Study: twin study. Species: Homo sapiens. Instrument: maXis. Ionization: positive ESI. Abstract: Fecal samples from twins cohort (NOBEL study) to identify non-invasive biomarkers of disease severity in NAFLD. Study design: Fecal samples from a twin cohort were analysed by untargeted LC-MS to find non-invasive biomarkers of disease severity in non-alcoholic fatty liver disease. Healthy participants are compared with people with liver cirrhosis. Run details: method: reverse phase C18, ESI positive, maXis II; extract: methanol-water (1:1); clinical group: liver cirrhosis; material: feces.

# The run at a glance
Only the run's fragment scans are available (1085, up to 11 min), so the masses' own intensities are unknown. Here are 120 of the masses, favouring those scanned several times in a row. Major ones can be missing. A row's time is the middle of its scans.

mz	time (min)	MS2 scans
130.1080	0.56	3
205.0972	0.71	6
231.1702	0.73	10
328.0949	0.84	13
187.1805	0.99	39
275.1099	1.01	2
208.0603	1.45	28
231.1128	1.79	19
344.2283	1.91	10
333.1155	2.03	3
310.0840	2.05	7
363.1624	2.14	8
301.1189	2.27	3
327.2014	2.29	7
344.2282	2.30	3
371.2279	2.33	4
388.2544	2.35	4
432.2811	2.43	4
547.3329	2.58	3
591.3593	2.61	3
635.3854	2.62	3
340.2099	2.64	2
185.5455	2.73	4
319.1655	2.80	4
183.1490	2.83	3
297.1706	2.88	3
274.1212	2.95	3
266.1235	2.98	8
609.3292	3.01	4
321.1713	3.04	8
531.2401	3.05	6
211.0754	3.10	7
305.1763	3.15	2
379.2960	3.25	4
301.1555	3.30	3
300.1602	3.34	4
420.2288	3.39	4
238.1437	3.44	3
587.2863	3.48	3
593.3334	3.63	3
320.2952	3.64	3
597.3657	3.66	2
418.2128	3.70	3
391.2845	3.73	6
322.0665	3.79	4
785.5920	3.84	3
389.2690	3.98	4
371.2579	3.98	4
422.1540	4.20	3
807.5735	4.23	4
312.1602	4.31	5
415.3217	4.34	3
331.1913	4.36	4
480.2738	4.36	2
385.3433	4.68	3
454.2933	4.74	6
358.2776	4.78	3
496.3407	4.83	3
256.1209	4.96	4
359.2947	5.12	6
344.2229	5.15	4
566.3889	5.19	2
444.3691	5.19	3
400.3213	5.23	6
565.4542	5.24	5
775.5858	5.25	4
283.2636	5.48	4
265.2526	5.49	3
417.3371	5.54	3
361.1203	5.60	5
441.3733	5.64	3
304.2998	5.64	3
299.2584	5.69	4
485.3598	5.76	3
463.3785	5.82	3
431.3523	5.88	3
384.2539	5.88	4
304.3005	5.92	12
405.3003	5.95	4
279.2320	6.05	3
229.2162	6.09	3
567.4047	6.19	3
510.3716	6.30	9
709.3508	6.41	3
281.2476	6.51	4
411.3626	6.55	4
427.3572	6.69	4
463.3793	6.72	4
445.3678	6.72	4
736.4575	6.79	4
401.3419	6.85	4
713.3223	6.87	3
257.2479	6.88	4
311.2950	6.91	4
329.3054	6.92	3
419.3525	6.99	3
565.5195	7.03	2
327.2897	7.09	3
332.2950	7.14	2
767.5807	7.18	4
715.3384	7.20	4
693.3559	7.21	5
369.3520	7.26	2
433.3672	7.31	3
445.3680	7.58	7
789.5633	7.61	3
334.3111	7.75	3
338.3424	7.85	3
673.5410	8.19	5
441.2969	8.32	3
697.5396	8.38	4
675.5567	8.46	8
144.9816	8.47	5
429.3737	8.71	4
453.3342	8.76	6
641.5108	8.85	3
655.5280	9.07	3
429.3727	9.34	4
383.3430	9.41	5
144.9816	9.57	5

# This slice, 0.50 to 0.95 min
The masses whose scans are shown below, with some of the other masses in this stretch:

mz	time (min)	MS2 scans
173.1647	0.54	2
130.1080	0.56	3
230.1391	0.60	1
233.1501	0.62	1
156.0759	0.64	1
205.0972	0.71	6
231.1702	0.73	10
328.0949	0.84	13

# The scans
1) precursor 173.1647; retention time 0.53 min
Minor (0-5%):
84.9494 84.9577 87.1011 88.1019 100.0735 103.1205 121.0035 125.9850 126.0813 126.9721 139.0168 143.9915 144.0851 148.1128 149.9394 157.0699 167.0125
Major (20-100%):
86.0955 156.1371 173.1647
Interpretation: Ion C9H21N2O+, likely [M+H]+ of C9H20N2O; structure open. This scan alone may not settle the call.
Annotated peaks:
  86.0955 C5H12N+ loss of C4H9NO
  156.1371 C9H18NO+ loss of NH3
  173.1647 C9H21N2O+ precursor

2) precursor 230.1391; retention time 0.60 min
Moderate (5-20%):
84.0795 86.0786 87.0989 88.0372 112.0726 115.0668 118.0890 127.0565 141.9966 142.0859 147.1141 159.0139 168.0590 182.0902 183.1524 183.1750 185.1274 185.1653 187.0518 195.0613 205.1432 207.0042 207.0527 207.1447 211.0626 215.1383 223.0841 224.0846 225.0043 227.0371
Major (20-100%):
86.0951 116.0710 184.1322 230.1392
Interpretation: Mass differences fit CH2O2 to 184.1322. Low-mass fragments fit 142.0859 C7H12NO2+, 84.0795 C5H10N+. Often a marker: 84.0795 (lysine or pipecolate immonium); isomers are possible.

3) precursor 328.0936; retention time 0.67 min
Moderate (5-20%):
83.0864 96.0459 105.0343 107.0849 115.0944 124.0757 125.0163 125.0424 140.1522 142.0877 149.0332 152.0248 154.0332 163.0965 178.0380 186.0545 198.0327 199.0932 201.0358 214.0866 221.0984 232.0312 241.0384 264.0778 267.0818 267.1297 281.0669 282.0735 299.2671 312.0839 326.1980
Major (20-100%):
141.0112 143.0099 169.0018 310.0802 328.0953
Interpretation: Mass differences fit H2O to 310.0802. Low-mass fragments fit 124.0757 C7H10NO+, 107.0849 C8H11+.

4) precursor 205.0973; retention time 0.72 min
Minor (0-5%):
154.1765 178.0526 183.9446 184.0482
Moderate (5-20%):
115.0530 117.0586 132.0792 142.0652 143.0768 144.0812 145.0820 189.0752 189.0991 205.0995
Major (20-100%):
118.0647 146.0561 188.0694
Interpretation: Tryptophan, C11H12N2O2, [M+H]+, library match (level 2). SMILES NC(Cc1c[nH]c2ccccc12)C(=O)O. (Organoheterocyclic compounds > Indoles and derivatives).
Annotated peaks:
  115.0530 C9H7+ loss of C2H6N2O2
  118.0647 C8H8N+ (*c1c[nH]c2ccccc12)
  132.0792 C9H10N+ (*Cc1c[nH]c2ccccc12)
  142.0652 C10H8N+ loss of CH5NO2
  188.0694 C11H10NO2+ loss of NH3

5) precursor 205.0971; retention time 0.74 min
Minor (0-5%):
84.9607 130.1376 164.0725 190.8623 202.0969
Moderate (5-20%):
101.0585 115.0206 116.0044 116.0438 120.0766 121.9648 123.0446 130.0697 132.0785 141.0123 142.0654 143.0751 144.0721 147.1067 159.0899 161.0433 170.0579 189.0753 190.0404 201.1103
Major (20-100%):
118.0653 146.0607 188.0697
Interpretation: Likely Tryptophan, NC(Cc1c[nH]c2ccccc12)C(=O)O (C11H12N2O2, [M+H]+). Likely class: Indoles and derivatives.
Possible structures for C11H12N2O2 [M+H]+ (probability):
  Tryptophan, NC(Cc1c[nH]c2ccccc12)C(=O)O: 0.88
  other: 0.12
Annotated peaks:
  101.0585 C5H9O2+ loss of C6H4N2
  118.0653 C8H8N+ (*c1c[nH]c2ccccc12)
  159.0899 C10H11N2+ tryptophan immonium
  188.0697 C11H10NO2+ loss of NH3

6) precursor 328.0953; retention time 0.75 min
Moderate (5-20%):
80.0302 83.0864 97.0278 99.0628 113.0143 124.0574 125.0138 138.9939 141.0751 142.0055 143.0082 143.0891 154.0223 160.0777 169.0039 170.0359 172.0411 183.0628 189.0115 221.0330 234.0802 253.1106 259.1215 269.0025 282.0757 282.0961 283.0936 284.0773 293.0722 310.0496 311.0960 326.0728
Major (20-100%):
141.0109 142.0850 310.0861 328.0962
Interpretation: Unknown.

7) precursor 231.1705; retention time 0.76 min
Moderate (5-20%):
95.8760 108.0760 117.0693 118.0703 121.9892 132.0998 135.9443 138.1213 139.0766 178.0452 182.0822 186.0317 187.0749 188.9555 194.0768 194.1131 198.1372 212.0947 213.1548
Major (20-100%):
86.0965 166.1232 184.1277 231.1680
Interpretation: Best ion formula, uncertain: C11H23N2O3+.

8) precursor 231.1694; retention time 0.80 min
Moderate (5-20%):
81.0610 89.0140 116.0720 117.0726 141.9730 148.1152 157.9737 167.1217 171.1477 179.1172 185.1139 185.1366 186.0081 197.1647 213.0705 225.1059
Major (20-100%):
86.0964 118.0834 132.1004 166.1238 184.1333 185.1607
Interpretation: Ion formula C11H23N2O3+; adduct and structure open. This scan alone may not settle the call.

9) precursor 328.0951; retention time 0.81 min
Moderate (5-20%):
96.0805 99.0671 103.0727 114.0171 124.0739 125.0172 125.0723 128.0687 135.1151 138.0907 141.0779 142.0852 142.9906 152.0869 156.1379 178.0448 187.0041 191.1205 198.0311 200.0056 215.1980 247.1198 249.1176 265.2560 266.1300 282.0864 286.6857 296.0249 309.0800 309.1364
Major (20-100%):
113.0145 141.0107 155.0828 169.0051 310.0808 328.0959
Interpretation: Low-mass fragments fit 138.0907 C8H12NO+, 96.0805 C6H10N+.

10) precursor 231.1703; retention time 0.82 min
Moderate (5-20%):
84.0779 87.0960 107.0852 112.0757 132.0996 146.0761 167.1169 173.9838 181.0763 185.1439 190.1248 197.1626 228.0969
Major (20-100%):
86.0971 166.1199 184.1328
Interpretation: Best ion formula, uncertain: C11H23N2O3+.

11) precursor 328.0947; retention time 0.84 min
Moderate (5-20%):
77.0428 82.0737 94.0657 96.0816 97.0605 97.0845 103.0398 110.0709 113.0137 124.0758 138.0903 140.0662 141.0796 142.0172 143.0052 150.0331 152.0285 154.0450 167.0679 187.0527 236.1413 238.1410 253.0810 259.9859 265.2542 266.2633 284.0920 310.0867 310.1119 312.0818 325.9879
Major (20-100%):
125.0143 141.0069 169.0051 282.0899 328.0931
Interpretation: Best ion formula, uncertain: C15H19ClNO5+.

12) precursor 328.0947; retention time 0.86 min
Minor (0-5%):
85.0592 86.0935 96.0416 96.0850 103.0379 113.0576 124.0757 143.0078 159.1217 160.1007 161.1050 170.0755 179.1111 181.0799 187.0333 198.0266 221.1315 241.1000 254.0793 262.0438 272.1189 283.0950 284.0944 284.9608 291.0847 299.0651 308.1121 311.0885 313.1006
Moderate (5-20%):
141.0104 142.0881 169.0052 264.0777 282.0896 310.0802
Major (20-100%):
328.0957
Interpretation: Mass differences fit CH2O2 + H2O to 264.0777. Low-mass fragments fit 124.0757 C7H10NO+, 103.0379 C4H7O3+.

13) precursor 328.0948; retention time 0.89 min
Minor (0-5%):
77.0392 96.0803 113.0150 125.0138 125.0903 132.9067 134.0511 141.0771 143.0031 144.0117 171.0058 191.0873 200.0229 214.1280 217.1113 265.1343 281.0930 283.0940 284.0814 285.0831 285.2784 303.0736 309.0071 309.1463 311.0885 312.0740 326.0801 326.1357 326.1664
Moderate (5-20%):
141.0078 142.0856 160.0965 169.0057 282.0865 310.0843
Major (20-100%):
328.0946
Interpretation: Mass differences fit C8H13NO5 to 125.0138. Low-mass fragments fit 160.0965 C7H14NO3+, 142.0856 C7H12NO2+, 96.0803 C6H10N+.

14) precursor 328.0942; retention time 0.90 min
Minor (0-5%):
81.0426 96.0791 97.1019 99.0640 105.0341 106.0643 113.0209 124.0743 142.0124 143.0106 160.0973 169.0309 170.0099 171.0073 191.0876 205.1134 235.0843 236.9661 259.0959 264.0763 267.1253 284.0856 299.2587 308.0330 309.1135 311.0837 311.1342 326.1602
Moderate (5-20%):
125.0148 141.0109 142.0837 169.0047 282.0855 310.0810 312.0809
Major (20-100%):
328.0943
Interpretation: Mass differences fit H2O to 310.0810, CH2O2 + H2O to 264.0763, C8H13NO5 to 125.0148. Low-mass fragments fit 142.0124 C5H4NO4+, 106.0643 C7H8N+.

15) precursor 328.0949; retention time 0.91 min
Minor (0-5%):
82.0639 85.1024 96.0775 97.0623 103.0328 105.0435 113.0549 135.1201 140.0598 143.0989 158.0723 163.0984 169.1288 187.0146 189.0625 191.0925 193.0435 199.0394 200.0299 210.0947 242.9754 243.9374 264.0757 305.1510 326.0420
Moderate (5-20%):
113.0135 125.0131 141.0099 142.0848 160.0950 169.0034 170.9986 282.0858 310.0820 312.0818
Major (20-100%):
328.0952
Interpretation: Mass differences fit H2O to 310.0820. Low-mass fragments fit 105.0435 C6H5N2+, 82.0639 C5H8N+.

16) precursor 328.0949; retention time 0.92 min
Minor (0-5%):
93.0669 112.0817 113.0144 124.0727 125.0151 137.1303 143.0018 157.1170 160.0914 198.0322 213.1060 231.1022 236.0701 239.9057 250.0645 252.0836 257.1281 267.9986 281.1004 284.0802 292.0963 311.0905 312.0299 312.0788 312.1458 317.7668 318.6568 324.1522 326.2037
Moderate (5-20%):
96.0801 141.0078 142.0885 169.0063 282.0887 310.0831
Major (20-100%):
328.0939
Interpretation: Candidate ion formulas, none certain: C13H18N3O5S+, score 0.13. Mass differences fit H2O to 310.0831, CH2O2 to 282.0887, C8H13NO5 to 125.0151. Low-mass fragments fit 96.0801 C6H10N+.

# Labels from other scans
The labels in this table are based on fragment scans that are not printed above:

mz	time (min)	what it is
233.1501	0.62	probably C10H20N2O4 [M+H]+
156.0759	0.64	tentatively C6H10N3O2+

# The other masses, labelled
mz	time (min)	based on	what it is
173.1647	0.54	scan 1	probably C9H20N2O [M+H]+
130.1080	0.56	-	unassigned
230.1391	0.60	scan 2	unassigned
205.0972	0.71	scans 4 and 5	putatively Tryptophan, C11H12N2O2 [M+H]+
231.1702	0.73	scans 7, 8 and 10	tentatively C11H23N2O3+
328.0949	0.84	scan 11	tentatively C15H19ClNO5+